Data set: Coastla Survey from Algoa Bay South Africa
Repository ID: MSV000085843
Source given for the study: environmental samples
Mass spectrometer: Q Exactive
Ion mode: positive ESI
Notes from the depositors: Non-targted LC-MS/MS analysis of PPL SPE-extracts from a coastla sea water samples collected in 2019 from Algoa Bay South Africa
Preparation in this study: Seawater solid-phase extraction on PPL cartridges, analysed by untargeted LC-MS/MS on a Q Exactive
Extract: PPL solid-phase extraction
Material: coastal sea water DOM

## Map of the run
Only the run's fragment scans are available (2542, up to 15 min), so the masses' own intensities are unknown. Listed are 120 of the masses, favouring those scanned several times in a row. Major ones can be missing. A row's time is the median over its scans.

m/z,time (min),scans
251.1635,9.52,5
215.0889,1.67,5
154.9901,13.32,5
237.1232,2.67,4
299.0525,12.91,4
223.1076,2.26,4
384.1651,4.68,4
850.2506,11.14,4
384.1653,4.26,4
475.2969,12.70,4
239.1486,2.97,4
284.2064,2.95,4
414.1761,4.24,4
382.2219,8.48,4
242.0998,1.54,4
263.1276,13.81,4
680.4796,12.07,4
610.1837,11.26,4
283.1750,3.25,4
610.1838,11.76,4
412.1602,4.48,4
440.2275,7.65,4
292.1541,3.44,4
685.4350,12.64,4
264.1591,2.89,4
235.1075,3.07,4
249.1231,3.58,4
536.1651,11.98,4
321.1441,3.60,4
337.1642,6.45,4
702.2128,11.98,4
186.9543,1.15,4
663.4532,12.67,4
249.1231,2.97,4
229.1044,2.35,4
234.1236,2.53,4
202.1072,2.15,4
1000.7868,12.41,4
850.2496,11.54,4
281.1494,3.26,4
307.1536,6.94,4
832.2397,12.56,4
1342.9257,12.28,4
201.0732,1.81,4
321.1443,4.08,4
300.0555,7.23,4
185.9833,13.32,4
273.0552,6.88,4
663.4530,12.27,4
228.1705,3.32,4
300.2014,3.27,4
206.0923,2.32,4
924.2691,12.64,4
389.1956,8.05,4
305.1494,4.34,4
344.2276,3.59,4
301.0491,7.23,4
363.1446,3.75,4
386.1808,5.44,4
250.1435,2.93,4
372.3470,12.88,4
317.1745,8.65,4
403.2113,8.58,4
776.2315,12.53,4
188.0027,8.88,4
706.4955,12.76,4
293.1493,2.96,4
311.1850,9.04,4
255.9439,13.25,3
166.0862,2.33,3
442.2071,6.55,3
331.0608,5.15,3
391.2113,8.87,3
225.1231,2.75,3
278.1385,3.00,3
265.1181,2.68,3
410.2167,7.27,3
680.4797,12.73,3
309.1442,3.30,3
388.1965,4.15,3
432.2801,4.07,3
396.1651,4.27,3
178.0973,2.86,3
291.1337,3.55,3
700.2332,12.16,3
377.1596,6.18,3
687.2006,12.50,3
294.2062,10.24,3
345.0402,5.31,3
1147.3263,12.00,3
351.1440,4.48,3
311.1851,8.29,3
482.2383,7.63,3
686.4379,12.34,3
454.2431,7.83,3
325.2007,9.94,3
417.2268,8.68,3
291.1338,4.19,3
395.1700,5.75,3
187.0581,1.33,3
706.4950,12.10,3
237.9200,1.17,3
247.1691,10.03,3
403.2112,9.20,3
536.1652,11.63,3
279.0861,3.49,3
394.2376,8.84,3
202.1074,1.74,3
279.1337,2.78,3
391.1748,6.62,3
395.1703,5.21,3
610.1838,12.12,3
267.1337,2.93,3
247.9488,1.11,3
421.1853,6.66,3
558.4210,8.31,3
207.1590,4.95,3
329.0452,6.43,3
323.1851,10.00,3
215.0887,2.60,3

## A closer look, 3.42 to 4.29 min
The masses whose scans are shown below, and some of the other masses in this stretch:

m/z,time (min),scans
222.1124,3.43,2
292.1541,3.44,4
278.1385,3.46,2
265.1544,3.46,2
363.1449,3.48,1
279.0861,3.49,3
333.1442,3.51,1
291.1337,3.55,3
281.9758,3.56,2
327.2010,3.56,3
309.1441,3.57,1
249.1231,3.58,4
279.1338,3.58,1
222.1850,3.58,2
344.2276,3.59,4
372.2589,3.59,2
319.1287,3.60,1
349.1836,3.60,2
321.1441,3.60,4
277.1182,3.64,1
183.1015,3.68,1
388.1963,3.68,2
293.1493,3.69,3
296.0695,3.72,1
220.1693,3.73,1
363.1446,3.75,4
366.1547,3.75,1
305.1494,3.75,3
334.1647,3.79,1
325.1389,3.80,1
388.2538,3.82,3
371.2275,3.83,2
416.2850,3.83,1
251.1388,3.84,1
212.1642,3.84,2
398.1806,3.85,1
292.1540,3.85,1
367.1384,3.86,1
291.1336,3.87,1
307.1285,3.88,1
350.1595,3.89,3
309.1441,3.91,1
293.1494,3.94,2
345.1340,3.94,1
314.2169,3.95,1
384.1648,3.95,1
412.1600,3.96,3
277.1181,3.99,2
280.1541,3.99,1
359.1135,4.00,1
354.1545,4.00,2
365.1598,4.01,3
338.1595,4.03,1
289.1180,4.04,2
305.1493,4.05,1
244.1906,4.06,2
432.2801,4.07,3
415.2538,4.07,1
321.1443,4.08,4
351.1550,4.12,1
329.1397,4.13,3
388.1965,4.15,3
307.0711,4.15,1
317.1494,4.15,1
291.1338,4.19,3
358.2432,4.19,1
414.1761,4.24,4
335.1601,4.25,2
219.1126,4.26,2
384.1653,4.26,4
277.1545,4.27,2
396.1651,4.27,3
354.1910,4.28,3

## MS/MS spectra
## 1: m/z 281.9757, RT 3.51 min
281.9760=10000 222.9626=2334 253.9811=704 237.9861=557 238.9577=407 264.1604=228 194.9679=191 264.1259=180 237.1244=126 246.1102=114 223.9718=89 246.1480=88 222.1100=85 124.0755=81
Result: Likely formula C11H8BrNO3 ([M+H]+, ion C11H9BrNO3+).

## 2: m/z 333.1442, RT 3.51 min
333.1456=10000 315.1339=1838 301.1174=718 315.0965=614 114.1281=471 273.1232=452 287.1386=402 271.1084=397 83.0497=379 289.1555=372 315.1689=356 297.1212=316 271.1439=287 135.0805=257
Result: Best ion formula, uncertain: C17H21N2O5+.

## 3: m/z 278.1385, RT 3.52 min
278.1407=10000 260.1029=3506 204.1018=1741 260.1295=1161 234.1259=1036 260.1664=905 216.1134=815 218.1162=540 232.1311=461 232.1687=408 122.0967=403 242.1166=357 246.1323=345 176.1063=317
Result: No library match. No formula scored well. Mass differences fit 2 H2O to 242.1166. By mass alone: 122.0967 C8H12N+.

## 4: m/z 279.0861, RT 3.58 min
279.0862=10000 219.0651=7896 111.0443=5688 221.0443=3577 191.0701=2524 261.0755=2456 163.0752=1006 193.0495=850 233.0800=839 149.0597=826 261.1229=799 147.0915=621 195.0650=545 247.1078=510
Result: Ion formula C14H15O6+; adduct and structure open.

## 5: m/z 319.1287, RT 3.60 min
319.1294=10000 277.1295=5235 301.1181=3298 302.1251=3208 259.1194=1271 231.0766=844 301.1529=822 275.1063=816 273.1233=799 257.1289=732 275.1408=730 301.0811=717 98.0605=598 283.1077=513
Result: Best ion formula, uncertain: C16H19N2O5+. This spectrum alone may not be enough to confirm it.

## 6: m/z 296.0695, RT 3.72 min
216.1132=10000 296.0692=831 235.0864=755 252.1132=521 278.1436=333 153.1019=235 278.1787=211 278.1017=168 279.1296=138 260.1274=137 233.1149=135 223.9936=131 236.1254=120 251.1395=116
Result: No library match. Tentative formulas, best first: C12H14N3O4S+, score 0.53. Top candidate: [M+H]+ of C12H13N3O4S. Mass differences fit SO3 to 216.1132.

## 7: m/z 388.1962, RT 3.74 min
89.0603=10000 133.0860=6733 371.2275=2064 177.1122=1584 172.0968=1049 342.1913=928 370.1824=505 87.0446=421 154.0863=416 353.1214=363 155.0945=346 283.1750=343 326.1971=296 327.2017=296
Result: Best ion formula, uncertain: C18H30NO8+.

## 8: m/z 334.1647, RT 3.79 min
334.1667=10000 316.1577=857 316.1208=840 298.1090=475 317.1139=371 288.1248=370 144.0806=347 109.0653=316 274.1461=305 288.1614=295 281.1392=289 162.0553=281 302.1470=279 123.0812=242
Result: Likely formula C18H23NO5 ([M+H]+, ion C18H24NO5+).

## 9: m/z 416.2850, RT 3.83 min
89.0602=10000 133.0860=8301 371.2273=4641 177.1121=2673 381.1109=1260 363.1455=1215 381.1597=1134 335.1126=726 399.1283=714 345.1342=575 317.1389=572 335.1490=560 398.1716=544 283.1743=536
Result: Likely formula C18H38O9 ([M+NH4]+, ion C18H42NO9+).

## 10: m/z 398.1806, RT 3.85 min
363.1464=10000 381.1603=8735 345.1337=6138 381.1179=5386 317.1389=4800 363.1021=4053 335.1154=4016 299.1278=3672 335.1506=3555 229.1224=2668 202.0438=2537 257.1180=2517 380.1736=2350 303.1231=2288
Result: Likely formula C19H24O8 ([M+NH4]+, ion C19H28NO8+).

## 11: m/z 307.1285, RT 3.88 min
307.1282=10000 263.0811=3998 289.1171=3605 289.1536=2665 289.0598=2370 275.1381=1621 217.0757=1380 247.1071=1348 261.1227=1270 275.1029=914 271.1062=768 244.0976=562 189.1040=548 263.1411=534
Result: Best ion formula, uncertain: C15H19N2O5+.

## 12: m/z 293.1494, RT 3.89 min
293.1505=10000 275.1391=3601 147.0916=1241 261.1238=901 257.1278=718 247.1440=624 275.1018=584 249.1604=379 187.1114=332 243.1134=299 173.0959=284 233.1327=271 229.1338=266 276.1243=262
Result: Likely formula C15H20N2O4 ([M+H]+, ion C15H21N2O4+).
Chance of each structure for C15H20N2O4 [M+H]+: Epiderstatin, CC1CC(C)C(O)=NC1=CC(=O)CC1CC(=O)N=C(O)C1 0.22 | other 0.78

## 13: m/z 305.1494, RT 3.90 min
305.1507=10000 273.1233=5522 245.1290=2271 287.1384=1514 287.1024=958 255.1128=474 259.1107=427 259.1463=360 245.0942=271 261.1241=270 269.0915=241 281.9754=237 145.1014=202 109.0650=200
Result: Likely formula C16H20N2O4 ([M+H]+, ion C16H21N2O4+).
Chance of each structure for C16H20N2O4 [M+H]+: Tomaymycin, CC=C1CC2C(OC)Nc3cc(O)c(OC)cc3C(=O)N2C1 0.39 | other 0.61

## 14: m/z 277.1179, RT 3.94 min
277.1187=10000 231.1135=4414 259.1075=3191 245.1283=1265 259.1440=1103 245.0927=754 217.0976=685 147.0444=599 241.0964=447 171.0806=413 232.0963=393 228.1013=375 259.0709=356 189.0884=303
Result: Ion formula C14H17N2O4+; adduct and structure open.

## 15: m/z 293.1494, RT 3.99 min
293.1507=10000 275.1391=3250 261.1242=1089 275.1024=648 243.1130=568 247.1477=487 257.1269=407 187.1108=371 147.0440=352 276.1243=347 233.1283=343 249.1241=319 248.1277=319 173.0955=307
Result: Fragments: 275.1391 C15H19N2O3+, 261.1242 C14H17N2O3+, 249.1241 C13H17N2O3+, 243.1130 C14H15N2O2+, 233.1283 C13H17N2O2+, 147.0440 C9H7O2+. Ion formula C15H21N2O4+; adduct and structure open.

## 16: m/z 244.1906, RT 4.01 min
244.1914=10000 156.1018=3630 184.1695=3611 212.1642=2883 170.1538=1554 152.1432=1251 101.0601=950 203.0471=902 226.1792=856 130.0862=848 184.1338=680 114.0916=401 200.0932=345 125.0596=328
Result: Likely formula C13H25NO3 ([M+H]+, ion C13H26NO3+).

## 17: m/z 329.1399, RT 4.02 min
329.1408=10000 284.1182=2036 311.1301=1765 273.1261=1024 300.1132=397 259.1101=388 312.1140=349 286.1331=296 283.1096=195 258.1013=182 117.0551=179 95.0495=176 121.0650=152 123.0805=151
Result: Likely formula C20H16N4O ([M+H]+, ion C20H17N4O+).

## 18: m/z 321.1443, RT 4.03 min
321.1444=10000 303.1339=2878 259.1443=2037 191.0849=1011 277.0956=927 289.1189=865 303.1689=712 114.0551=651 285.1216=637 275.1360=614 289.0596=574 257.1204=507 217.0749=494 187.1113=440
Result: Likely formula C16H20N2O5 ([M+H]+, ion C16H21N2O5+).

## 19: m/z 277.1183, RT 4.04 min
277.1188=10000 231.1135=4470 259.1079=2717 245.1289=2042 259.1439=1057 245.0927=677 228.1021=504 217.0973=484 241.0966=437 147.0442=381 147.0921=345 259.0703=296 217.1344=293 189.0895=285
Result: Peaks explained: 259.1079 C14H15N2O3+, 245.0927 C13H13N2O3+, 231.1135 C13H15N2O2+. Likely formula C14H16N2O4 ([M+H]+, ion C14H17N2O4+).

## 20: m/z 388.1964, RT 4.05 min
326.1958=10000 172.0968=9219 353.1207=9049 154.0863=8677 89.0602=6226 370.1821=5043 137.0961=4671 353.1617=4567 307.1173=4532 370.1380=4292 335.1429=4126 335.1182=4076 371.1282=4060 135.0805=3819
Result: Best ion formula, uncertain: C18H30NO8+. Another ion of the same compound would help confirm this.

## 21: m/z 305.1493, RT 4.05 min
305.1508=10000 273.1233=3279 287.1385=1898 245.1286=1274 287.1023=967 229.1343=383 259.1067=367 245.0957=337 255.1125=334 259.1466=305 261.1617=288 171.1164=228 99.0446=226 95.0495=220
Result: Ion formula C16H21N2O4+; adduct and structure open.

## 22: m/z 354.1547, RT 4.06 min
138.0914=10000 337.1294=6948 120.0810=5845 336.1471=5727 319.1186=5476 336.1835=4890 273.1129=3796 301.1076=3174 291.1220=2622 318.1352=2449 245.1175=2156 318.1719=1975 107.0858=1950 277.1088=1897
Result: Ion formula C17H24NO7+; adduct and structure open.

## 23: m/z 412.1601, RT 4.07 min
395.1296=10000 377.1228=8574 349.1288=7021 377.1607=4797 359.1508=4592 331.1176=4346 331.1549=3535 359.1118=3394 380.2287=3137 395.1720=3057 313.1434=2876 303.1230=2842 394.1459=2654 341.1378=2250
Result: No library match. No formula scored well. Mass differences fit H2O + NH3 to 377.1228.

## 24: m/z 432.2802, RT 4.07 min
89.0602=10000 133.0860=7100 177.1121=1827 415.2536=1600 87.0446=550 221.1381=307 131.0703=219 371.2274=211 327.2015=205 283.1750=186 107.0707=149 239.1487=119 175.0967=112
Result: [M+NH4]+ of C18H38O10, probably Nonaethylene glycol, OCCOCCOCCOCCOCCOCCOCCOCCOCCO. Likely class: Organooxygen compounds.
Chance of each structure for C18H38O10 [M+NH4]+: Nonaethylene glycol, OCCOCCOCCOCCOCCOCCOCCOCCOCCO 0.88 | other 0.12

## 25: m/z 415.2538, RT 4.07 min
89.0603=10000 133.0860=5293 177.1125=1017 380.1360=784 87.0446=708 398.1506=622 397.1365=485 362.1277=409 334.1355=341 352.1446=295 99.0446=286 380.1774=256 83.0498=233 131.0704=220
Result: Elutes with scan 24, and the two masses fit one molecule, C18H38O10, as [M+NH4]+ there and [M+H]+ here. [M+H]+ of C18H38O10, probably Nonaethylene glycol, OCCOCCOCCOCCOCCOCCOCCOCCOCCO. Likely class: Organooxygen compounds.
Chance of each structure for C18H38O10 [M+H]+: Nonaethylene glycol, OCCOCCOCCOCCOCCOCCOCCOCCOCCO 0.88 | other 0.12

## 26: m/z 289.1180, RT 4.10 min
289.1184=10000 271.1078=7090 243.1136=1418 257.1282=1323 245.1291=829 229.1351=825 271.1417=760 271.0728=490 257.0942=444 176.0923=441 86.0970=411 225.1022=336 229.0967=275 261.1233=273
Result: Ion formula C15H17N2O4+; adduct and structure open.

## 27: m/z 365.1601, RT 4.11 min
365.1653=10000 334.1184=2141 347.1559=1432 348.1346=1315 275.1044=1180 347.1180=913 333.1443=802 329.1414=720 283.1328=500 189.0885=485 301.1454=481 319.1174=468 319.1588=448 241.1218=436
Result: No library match. No formula scored well. Mass differences fit NH3 to 348.1346, CH5N to 334.1184, CH2O2 + H2O to 301.1454.

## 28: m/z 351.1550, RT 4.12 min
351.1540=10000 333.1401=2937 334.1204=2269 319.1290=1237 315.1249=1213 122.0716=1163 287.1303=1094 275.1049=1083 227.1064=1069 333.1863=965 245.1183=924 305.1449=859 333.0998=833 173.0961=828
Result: Best ion formula, uncertain: C17H23N2O6+. This spectrum alone may not be enough to confirm it.

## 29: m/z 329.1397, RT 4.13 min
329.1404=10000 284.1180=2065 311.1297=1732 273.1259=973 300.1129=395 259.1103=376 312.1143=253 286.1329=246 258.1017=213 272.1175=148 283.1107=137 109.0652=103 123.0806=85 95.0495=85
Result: Ion formula C20H17N4O+; adduct and structure open.

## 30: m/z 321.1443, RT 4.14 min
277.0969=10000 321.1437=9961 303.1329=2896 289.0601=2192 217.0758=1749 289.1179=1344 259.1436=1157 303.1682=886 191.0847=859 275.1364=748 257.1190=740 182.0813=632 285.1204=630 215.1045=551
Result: Best ion formula, uncertain: C16H21N2O5+. A better scan would help confirm this.

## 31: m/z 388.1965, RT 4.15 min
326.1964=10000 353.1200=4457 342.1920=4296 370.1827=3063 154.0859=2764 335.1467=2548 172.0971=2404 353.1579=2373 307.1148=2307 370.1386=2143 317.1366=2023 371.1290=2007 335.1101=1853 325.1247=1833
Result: Assigned product ions: 342.1920 C17H28NO6+, 326.1964 C17H28NO5+, 172.0971 C8H14NO3+, 154.0859 C8H12NO2+. Best ion formula, uncertain: C18H30NO8+.

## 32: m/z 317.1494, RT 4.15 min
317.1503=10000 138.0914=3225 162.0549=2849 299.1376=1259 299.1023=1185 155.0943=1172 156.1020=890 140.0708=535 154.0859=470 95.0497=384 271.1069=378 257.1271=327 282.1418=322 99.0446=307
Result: Ion formula C17H21N2O4+; adduct and structure open.

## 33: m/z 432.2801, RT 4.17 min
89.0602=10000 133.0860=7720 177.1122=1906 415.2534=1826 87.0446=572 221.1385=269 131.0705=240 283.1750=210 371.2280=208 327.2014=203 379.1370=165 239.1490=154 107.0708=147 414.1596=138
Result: Fragment formulas: 177.1122 C8H17O4+, 89.0602 C4H9O2+. [M+NH4]+ of C18H38O10, probably Nonaethylene glycol, OCCOCCOCCOCCOCCOCCOCCOCCOCCO. Likely class: Organooxygen compounds.
Chance of each structure for C18H38O10 [M+NH4]+: Nonaethylene glycol, OCCOCCOCCOCCOCCOCCOCCOCCOCCO 0.88 | other 0.12

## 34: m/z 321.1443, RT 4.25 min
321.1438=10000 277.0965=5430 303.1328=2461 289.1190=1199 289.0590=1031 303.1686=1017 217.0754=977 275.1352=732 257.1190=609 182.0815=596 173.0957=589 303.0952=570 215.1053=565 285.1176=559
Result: Best ion formula, uncertain: C16H21N2O5+. A better scan would help confirm this.

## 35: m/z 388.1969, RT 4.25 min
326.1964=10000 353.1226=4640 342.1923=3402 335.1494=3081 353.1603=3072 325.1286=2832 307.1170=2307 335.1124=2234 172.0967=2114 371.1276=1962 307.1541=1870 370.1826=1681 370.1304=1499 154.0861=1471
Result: Best ion formula, uncertain: C18H30NO8+.

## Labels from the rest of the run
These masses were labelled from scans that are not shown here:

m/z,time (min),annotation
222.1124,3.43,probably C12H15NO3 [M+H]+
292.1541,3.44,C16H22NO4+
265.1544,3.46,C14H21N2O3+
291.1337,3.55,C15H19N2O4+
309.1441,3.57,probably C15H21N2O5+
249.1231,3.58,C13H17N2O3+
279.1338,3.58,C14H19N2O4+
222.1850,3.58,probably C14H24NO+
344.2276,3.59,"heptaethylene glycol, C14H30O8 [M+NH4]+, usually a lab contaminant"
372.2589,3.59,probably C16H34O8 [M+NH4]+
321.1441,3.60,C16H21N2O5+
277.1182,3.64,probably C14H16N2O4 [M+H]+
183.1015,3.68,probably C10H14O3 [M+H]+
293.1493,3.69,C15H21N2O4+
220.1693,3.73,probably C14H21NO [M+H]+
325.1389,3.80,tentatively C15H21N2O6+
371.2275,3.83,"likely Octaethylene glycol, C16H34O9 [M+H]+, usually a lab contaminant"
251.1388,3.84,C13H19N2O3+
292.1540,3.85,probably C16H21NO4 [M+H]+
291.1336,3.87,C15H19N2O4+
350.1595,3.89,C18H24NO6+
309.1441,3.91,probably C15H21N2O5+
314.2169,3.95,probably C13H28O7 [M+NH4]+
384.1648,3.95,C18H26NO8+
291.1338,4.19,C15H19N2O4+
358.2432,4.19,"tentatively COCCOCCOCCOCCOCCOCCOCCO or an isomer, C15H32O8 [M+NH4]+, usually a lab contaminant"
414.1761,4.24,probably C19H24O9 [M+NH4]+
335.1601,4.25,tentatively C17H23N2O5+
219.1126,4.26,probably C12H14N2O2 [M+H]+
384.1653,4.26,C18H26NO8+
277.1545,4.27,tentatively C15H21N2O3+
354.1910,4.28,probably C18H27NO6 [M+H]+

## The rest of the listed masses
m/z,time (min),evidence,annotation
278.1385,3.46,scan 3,unlabelled
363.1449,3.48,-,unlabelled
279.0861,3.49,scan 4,C14H15O6+
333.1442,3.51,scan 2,tentatively C17H21N2O5+
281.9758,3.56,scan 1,probably C11H8BrNO3 [M+H]+
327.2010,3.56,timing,"probably [M+H]+ of the molecule that gives 344.2276 (heptaethylene glycol), usually a lab contaminant"
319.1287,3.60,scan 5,tentatively C16H19N2O5+
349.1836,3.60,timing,"probably [M+Na]+ of the molecule that gives 344.2276 (heptaethylene glycol), usually a lab contaminant"
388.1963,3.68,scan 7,tentatively C18H30NO8+
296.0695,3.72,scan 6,unlabelled
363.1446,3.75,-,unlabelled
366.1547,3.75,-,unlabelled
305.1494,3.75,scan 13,probably C16H20N2O4 [M+H]+
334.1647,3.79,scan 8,probably C18H23NO5 [M+H]+
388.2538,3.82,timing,"probably [M+NH4]+ of the molecule that gives 371.2275 (likely Octaethylene glycol), usually a lab contaminant"
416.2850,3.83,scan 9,probably C18H38O9 [M+NH4]+
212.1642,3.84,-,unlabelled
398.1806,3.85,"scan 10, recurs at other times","probably C19H24O8 [M+NH4]+ (perhaps background, or a peak's tail)"
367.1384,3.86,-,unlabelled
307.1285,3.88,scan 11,tentatively C15H19N2O5+
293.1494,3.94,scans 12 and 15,probably C15H20N2O4 [M+H]+
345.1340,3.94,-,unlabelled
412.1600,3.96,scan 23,unlabelled
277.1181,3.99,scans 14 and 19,probably C14H16N2O4 [M+H]+
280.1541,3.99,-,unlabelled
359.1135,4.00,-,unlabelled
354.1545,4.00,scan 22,C17H24NO7+
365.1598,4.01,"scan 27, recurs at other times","unlabelled (perhaps background, or a peak's tail)"
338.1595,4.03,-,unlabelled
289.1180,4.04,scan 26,C15H17N2O4+
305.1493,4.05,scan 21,C16H21N2O4+
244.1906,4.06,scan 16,probably C13H25NO3 [M+H]+
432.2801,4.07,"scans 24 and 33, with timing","probably [M+NH4]+ of the molecule that gives 415.2538 (likely Nonaethylene glycol), usually a lab contaminant"
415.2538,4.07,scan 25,"likely Nonaethylene glycol, C18H38O10 [M+H]+, usually a lab contaminant"
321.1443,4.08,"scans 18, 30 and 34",probably C16H20N2O5 [M+H]+
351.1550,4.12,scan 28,tentatively C17H23N2O6+
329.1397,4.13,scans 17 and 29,probably C20H16N4O [M+H]+
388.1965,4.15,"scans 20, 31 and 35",tentatively C18H30NO8+
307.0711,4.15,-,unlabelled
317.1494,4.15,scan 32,C17H21N2O4+
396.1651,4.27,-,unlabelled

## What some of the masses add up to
- At 3.59 min, 3 masses probably come from one molecule, heptaethylene glycol (C14H30O8), usually a lab contaminant: 344.2276 [M+NH4]+, 327.2010 [M+H]+ and 349.1836 [M+Na]+.
- At 3.83 min, 2 masses probably come from one molecule, likely Octaethylene glycol (C16H34O9), usually a lab contaminant: 371.2275 [M+H]+ and 388.2538 [M+NH4]+.
- At 4.07 min, 2 masses probably come from one molecule, likely Nonaethylene glycol (C18H38O10), usually a lab contaminant: 415.2538 [M+H]+ and 432.2801 [M+NH4]+.